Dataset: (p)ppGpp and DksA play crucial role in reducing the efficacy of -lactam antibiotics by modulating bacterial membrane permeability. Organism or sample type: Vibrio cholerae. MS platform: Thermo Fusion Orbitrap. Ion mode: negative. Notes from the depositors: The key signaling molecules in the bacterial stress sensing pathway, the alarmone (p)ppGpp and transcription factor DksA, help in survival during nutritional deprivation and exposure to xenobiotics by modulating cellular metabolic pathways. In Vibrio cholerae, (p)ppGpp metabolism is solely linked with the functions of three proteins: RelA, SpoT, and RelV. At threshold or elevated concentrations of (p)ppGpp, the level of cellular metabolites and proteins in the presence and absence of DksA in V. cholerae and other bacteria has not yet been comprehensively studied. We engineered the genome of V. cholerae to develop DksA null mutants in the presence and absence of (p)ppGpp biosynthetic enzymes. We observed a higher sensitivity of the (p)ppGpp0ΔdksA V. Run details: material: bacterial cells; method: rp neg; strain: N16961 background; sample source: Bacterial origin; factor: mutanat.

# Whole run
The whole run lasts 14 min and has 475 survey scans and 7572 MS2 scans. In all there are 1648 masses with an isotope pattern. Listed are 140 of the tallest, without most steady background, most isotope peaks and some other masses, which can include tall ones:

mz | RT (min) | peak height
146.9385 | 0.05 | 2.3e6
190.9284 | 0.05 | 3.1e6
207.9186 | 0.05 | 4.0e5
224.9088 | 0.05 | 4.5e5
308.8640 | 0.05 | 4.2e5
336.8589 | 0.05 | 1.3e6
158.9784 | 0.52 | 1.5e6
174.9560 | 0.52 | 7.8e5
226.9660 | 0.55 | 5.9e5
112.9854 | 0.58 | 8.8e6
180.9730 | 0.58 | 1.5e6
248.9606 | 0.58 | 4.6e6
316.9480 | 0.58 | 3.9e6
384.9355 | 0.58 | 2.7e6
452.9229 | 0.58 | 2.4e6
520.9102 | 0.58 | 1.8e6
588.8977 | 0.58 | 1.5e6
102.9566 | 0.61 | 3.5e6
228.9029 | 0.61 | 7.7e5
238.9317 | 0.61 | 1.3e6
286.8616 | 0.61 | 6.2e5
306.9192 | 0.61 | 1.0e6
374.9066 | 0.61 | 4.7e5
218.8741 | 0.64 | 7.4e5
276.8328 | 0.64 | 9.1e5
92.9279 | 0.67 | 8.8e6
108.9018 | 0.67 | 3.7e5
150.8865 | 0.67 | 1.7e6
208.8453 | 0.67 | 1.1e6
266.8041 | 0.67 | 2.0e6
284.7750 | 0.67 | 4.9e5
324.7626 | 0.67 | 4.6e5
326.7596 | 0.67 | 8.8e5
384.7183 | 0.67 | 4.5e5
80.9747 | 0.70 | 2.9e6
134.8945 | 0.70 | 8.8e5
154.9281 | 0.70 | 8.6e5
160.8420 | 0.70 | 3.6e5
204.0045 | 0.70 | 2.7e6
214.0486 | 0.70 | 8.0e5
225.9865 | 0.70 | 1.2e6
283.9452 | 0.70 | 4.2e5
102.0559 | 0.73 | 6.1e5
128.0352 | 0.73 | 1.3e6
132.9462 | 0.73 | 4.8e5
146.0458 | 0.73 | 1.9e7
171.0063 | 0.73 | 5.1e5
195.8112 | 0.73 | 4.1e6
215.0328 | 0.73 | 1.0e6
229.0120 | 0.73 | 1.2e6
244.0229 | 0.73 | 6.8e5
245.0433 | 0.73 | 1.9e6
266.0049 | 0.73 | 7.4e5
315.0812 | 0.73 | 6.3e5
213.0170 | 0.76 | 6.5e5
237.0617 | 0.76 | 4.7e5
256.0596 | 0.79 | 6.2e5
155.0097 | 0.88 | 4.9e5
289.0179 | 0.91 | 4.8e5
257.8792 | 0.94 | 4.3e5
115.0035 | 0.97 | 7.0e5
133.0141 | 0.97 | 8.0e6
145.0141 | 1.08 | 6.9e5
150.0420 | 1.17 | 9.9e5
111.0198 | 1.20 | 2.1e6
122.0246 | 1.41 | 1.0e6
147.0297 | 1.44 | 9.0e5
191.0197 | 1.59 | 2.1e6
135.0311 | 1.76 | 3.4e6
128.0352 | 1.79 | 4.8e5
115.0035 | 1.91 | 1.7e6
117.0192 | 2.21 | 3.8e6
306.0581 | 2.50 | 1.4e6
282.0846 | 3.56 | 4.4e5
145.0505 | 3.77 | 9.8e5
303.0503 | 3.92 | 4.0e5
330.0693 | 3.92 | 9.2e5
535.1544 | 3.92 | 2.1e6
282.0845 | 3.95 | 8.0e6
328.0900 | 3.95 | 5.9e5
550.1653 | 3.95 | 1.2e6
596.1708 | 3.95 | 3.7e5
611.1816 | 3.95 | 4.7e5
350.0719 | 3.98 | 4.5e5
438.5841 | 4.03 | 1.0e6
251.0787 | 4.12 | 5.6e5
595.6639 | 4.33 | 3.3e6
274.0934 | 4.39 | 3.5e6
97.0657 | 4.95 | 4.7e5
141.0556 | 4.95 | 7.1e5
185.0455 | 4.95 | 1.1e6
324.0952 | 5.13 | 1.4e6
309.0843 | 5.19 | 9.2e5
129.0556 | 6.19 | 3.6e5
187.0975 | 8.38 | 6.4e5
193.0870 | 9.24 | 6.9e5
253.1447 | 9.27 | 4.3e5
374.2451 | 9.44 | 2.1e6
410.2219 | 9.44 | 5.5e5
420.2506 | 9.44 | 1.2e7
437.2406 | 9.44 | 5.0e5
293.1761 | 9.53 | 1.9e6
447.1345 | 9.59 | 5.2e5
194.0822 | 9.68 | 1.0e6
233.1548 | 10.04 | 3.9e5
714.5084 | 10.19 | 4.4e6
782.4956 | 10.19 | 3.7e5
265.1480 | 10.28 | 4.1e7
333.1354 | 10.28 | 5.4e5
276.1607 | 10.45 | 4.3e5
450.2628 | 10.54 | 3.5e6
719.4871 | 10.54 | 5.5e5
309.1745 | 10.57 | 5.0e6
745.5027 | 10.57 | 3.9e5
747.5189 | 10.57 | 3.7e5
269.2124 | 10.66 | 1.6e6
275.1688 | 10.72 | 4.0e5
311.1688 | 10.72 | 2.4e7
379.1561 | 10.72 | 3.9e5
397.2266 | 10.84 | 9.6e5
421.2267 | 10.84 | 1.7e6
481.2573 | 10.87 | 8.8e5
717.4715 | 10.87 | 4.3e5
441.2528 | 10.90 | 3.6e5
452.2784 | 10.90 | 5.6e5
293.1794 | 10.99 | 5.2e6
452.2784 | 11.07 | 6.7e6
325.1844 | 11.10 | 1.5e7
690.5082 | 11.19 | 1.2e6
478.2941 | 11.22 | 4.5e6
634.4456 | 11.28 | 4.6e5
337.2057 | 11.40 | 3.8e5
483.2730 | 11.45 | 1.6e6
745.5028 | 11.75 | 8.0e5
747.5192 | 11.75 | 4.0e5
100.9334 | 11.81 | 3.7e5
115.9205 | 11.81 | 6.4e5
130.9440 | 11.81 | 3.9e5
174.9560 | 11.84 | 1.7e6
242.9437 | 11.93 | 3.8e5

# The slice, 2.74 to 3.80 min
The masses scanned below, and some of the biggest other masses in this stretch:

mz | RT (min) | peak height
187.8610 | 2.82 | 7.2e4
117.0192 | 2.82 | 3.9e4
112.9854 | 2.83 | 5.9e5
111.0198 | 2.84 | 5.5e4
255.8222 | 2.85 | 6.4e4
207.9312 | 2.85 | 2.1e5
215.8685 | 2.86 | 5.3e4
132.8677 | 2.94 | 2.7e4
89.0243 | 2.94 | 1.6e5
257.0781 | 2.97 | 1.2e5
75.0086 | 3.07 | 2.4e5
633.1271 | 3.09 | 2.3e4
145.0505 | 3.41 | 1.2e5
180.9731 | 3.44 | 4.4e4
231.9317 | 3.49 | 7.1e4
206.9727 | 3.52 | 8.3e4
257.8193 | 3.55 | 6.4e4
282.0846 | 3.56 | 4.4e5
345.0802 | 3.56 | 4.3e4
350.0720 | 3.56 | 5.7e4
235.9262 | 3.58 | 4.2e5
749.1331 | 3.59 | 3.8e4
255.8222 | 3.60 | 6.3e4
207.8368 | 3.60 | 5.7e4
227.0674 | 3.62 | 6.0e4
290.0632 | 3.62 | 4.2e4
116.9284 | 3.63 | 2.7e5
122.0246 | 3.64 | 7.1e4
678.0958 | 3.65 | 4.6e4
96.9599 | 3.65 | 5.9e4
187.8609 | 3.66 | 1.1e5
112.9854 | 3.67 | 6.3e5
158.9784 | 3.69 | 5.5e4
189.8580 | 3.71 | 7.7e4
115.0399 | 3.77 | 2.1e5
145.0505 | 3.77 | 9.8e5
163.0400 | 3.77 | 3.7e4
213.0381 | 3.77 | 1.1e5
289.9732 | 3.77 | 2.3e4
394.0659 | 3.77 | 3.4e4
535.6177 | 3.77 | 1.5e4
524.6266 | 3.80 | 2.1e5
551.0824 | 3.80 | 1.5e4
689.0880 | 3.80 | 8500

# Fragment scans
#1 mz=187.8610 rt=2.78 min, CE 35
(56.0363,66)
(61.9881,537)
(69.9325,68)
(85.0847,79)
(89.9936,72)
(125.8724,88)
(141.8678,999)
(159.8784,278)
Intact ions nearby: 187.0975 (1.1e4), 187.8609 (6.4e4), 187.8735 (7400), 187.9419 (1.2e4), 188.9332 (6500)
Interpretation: Likely inorganic or metal-containing ion. This scan alone may not settle the call. Confidence 0.78.

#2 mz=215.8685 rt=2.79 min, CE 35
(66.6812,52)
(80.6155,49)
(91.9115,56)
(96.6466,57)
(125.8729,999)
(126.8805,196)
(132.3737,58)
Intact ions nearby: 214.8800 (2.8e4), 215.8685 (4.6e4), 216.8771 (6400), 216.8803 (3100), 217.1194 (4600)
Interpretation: Likely inorganic or metal-containing ion. Confidence 0.80.

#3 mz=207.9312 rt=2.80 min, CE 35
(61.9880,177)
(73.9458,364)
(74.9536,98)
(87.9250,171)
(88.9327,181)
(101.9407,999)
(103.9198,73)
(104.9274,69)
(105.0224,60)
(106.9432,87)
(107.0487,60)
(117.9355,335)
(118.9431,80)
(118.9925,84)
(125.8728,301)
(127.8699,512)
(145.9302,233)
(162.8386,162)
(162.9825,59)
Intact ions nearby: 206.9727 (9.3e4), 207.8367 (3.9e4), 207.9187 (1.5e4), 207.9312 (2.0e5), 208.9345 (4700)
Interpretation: Likely inorganic or metal-containing ion. Confidence 0.80.

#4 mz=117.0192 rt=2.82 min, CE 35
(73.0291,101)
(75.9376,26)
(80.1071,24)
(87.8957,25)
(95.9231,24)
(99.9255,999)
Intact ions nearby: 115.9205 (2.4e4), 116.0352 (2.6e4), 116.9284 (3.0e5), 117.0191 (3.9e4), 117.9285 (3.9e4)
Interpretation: Tentative composition C4H5O4-. This scan alone may not settle the call. Some main peaks are unassigned, so the spectrum may be mixed. The spectrum may be mixed.

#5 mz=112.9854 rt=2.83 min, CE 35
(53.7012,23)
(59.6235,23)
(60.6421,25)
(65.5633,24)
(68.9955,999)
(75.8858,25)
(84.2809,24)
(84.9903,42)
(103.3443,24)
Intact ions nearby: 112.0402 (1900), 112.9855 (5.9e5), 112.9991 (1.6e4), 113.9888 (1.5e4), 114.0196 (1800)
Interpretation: Losses from the precursor: CO2 to 68.9955. Assigned ions: 84.9903 CF3O-, 68.9955 CF3-. [M-H]- of C2HF3O2; best candidate, uncertain: Trifluoroacetic acid, O=C(O)C(F)(F)F. Confidence 0.51. Likely class: Carboxylic acids and derivatives.
Ranked candidates for C2HF3O2 [M-H]-: 51% Trifluoroacetic acid, O=C(O)C(F)(F)F | 49% none of these

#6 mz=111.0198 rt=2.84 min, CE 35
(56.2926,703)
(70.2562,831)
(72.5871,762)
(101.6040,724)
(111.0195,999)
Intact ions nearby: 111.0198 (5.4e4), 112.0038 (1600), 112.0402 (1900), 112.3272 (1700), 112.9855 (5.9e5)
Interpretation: Tentative composition C4H3N2O2-. Possibly formed in the source. Some main peaks are unassigned, so the spectrum may be mixed.

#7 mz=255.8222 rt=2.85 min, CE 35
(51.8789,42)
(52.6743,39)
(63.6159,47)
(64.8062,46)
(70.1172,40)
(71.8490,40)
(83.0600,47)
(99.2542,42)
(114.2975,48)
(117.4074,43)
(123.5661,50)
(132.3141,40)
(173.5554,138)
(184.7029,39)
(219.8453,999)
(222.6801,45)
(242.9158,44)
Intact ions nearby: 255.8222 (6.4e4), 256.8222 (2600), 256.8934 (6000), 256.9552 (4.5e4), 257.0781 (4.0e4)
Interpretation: Likely inorganic or metal-containing ion. This scan alone may not settle the call. Confidence 0.78.

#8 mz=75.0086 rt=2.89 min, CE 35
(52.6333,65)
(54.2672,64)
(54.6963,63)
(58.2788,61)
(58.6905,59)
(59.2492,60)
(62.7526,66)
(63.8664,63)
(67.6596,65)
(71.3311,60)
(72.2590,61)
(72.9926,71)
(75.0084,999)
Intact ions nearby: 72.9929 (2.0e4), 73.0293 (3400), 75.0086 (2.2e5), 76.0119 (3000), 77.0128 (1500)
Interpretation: The ion is C2H3O3-. This scan alone may not settle the call.

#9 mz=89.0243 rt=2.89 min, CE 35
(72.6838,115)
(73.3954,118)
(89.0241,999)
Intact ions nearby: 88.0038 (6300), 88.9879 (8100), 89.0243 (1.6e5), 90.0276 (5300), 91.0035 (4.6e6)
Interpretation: Tentative composition C3H5O3-. Possibly formed in the source.

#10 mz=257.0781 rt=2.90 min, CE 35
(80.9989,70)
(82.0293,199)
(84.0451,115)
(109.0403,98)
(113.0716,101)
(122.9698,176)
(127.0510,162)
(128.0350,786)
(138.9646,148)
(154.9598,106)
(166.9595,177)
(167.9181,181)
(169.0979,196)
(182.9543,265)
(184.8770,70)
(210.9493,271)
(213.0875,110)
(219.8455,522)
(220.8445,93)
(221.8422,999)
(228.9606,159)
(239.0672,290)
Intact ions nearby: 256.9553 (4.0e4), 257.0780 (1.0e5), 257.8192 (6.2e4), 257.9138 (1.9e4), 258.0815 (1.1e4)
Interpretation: Losses from the precursor: C5H7NO3 to 128.0350. Fragments: 239.0672 C10H11N2O5-, 128.0350 C5H6NO3-. The ion is C10H13N2O6-. Some main peaks are unassigned, so the spectrum may be mixed. The spectrum may be mixed.

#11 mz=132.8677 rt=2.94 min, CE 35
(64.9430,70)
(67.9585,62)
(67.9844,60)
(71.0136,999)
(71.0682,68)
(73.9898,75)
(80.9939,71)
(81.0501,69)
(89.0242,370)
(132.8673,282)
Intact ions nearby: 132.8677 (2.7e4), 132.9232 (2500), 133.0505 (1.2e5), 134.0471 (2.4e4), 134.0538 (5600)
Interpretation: No formula scored well. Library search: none. The spectrum may be mixed.

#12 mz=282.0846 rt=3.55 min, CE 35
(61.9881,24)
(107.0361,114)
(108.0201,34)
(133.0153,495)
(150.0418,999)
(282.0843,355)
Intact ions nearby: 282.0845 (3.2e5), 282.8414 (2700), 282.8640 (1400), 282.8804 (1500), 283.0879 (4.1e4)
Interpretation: The precursor loses C5H8O4 (an anhydropentose) to 150.0418. Neutral formula C10H13N5O5 ([M-H]-); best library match Guanosine, SMILES Nc1nc(=O)c2ncn(C3OC(CO)C(O)C3O)c2[nH]1. Class: Purine nucleosides.

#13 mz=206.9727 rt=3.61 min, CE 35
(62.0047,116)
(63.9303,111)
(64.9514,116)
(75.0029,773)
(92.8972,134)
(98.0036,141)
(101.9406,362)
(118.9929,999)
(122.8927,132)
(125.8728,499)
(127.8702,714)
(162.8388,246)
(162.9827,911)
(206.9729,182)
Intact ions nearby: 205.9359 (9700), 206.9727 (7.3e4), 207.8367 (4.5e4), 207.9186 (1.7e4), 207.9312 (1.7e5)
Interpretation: Likely inorganic or metal-containing ion. Confidence 0.80.

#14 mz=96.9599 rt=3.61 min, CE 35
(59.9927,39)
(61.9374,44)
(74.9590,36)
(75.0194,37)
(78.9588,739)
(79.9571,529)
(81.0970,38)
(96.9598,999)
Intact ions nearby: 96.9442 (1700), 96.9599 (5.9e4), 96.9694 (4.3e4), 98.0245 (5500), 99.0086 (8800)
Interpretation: Likely inorganic or metal-containing ion. This scan alone may not settle the call. Confidence 0.78.

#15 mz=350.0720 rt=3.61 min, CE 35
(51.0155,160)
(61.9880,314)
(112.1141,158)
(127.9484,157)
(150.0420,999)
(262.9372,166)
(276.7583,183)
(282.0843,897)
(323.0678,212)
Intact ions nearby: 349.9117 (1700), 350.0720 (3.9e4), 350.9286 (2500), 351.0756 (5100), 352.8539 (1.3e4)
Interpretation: Appears at about the same time as scan 12, and together they fit one molecule, C10H13N5O5, as [M-H]- there and [M-H+HCOONa]- here. That would make the ion C11H13N5NaO7-.

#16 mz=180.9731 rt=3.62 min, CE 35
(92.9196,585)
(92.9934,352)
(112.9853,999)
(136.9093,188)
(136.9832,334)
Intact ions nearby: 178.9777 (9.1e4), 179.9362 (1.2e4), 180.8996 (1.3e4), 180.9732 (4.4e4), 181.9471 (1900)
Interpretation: Losses from the precursor: CO2 to 136.9832. [M-H+HCOONa]- of C2HF3O2, probably Trifluoroacetic acid, O=C(O)C(F)(F)F. Another ion of the same compound would help confirm this. Confidence 0.72.

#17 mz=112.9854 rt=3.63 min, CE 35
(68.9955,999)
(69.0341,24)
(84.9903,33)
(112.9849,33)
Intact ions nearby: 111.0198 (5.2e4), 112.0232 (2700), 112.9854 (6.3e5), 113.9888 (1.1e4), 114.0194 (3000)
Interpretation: Losses from the precursor: CO2 to 68.9955. [M-H]- of C2HF3O2, probably Trifluoroacetic acid, O=C(O)C(F)(F)F. Confidence 0.81. Likely class: Carboxylic acids and derivatives.
Ranked candidates for C2HF3O2 [M-H]-: 81% Trifluoroacetic acid, O=C(O)C(F)(F)F | 19% none of these

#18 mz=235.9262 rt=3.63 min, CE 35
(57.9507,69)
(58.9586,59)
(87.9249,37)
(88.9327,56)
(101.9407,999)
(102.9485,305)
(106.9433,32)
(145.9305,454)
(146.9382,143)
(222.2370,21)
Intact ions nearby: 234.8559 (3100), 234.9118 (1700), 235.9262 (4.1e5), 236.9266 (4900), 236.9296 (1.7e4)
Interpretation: Likely inorganic or metal-containing ion. Confidence 0.80.

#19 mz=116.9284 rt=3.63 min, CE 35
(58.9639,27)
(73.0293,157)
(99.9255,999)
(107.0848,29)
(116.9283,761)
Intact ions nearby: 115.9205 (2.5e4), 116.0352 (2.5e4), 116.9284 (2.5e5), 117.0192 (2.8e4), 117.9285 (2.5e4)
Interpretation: Likely inorganic or metal-containing ion. Confidence 0.65.

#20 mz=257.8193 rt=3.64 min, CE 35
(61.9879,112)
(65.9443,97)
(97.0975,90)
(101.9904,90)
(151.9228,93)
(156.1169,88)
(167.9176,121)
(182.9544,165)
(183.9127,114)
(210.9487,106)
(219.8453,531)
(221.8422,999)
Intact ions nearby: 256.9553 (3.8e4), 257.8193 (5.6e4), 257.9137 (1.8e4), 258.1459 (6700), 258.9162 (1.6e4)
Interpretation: Likely inorganic or metal-containing ion. Confidence 0.80.

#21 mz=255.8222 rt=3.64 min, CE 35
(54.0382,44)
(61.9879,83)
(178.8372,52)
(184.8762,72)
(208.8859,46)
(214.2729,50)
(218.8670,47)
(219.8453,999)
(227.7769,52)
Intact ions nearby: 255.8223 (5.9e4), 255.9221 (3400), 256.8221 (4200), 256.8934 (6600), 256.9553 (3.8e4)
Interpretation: Likely inorganic or metal-containing ion. This scan alone may not settle the call. Confidence 0.78.

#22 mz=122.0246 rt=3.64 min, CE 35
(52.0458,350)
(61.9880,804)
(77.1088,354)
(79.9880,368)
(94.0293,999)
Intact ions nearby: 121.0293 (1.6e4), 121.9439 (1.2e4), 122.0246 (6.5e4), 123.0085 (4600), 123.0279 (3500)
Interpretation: Losses from the precursor: CO to 94.0293. Tentative composition C6H4NO2-. This scan alone may not settle the call. Some main peaks are unassigned, so the spectrum may be mixed.

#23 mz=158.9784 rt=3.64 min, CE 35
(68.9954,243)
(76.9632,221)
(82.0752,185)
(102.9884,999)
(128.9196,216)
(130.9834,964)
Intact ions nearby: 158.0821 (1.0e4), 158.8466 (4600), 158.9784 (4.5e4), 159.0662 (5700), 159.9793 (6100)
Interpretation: Likely magnesium adduct ion: MgC3H3O6-. This scan alone may not settle the call. Confidence 0.84.

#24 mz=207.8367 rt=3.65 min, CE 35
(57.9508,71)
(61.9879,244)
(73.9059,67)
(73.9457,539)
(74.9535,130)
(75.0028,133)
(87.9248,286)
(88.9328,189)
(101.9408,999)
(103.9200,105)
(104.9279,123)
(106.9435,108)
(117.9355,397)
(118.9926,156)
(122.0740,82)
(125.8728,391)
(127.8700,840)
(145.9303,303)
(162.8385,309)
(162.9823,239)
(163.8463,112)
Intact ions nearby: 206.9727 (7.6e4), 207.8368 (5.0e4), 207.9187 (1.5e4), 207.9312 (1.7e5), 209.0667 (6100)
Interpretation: Likely inorganic or metal-containing ion. Confidence 0.80. The spectrum may be mixed.

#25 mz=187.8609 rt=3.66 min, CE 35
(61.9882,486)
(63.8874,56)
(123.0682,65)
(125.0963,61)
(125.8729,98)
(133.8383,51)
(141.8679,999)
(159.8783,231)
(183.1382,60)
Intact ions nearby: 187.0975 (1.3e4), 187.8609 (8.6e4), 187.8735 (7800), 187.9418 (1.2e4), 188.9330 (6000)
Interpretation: Likely inorganic or metal-containing ion. Confidence 0.80.

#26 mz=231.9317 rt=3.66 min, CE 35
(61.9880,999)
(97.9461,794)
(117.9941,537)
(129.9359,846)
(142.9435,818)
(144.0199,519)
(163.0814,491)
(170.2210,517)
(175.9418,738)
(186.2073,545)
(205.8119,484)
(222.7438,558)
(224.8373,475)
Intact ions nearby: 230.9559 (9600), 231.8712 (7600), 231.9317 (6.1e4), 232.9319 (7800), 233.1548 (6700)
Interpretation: Likely inorganic or metal-containing ion. This scan alone may not settle the call. Confidence 0.78.

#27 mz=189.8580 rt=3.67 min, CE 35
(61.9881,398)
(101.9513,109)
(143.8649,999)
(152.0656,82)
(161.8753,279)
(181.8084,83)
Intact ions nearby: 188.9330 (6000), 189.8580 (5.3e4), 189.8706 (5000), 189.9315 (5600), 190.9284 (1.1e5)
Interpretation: Likely inorganic or metal-containing ion. This scan alone may not settle the call. Confidence 0.78.

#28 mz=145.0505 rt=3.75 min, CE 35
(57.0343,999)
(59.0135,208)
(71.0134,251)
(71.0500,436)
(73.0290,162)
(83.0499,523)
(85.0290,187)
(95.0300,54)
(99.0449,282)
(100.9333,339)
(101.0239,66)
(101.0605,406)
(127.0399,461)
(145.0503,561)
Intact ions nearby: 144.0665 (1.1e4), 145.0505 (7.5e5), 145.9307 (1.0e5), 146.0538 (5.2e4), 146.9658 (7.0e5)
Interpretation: Peaks explained: 127.0399 C6H7O3-, 101.0605 C5H9O2-, 99.0449 C5H7O2-, 83.0499 C5H7O-, 59.0135 C2H3O2-, 57.0343 C3H5O-. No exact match. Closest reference: 3-Hydroxyglutaric acid, O=C(O)CC(O)CC(=O)O ([M-H]- 147.0299), shifted by -1.9793 (+CH2 -O). So [M-H]- of C6H10O4. The link is tentative.

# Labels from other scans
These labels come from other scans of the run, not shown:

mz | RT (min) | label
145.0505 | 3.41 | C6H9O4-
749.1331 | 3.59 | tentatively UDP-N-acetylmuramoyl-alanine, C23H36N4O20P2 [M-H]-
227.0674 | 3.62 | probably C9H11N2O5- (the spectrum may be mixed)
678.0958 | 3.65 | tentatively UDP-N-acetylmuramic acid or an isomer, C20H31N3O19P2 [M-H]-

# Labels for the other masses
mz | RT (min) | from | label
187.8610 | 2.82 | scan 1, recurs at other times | probably an inorganic or metal-containing ion (perhaps background, or a peak's tail)
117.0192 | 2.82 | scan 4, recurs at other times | tentatively C4H5O4- (the spectrum may be mixed) (perhaps background, or a peak's tail)
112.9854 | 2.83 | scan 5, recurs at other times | tentatively Trifluoroacetic acid, C2HF3O2 [M-H]-, usually a lab contaminant (perhaps background, or a peak's tail)
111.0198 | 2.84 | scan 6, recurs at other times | tentatively C4H3N2O2- (the spectrum may be mixed) (perhaps background, or a peak's tail)
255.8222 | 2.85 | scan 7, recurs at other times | probably an inorganic or metal-containing ion (perhaps background, or a peak's tail)
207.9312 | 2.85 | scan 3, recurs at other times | probably an inorganic or metal-containing ion (perhaps background, or a peak's tail)
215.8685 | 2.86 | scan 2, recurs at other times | probably an inorganic or metal-containing ion (perhaps background, or a peak's tail)
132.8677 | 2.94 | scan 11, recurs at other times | unlabelled (perhaps background, or a peak's tail)
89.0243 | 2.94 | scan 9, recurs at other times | tentatively C3H5O3- (perhaps background, or a peak's tail)
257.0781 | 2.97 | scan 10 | probably C10H13N2O6- (the spectrum may be mixed)
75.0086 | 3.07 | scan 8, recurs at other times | probably C2H3O3- (perhaps background, or a peak's tail)
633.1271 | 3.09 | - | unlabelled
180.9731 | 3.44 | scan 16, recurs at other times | likely Trifluoroacetic acid, C2HF3O2 [M-H+HCOONa]-, usually a lab contaminant (perhaps background, or a peak's tail)
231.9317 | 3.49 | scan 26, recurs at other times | probably an inorganic or metal-containing ion (perhaps background, or a peak's tail)
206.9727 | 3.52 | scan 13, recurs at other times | probably an inorganic or metal-containing ion (perhaps background, or a peak's tail)
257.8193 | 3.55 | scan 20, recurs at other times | probably an inorganic or metal-containing ion (perhaps background, or a peak's tail)
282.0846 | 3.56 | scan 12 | putatively Guanosine, C10H13N5O5 [M-H]-
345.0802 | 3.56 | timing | probably [M+NO3]- of the molecule that gives 282.0846 (putatively Guanosine)
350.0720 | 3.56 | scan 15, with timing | probably [M-H+HCOONa]- of the molecule that gives 282.0846 (putatively Guanosine)
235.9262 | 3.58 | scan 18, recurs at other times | probably an inorganic or metal-containing ion (perhaps background, or a peak's tail)
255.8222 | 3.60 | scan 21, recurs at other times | probably an inorganic or metal-containing ion (perhaps background, or a peak's tail)
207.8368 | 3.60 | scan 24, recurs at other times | probably an inorganic or metal-containing ion (perhaps background, or a peak's tail)
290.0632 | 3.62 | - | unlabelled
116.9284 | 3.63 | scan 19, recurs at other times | probably an inorganic or metal-containing ion (perhaps background, or a peak's tail)
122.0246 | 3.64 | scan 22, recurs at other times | tentatively C6H4NO2- (the spectrum may be mixed) (perhaps background, or a peak's tail)
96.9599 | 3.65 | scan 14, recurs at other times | probably an inorganic or metal-containing ion (perhaps background, or a peak's tail)
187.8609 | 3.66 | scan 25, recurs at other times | probably an inorganic or metal-containing ion (perhaps background, or a peak's tail)
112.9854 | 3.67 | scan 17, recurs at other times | likely Trifluoroacetic acid, C2HF3O2 [M-H]-, usually a lab contaminant (perhaps background, or a peak's tail)
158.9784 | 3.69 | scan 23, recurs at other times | probably a magnesium adduct ion (perhaps background, or a peak's tail)
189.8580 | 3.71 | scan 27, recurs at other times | probably an inorganic or metal-containing ion (perhaps background, or a peak's tail)
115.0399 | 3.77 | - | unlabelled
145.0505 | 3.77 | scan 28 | probably C6H10O4 [M-H]-
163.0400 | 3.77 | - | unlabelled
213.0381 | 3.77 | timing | probably [M-H+HCOONa]- of the molecule that gives 145.0505 (C6H10O4)
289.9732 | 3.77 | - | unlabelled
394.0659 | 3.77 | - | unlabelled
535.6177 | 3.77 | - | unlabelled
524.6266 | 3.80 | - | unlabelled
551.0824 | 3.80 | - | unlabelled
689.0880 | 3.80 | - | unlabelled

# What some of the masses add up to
- At 3.56 min, 3 masses probably come from one molecule, putatively Guanosine (C10H13N5O5): 282.0846 [M-H]-, 345.0802 [M+NO3]- and 350.0720 [M-H+HCOONa]-.
- At 3.77 min, 2 masses probably come from one molecule, C6H10O4: 145.0505 [M-H]- and 213.0381 [M-H+HCOONa]-.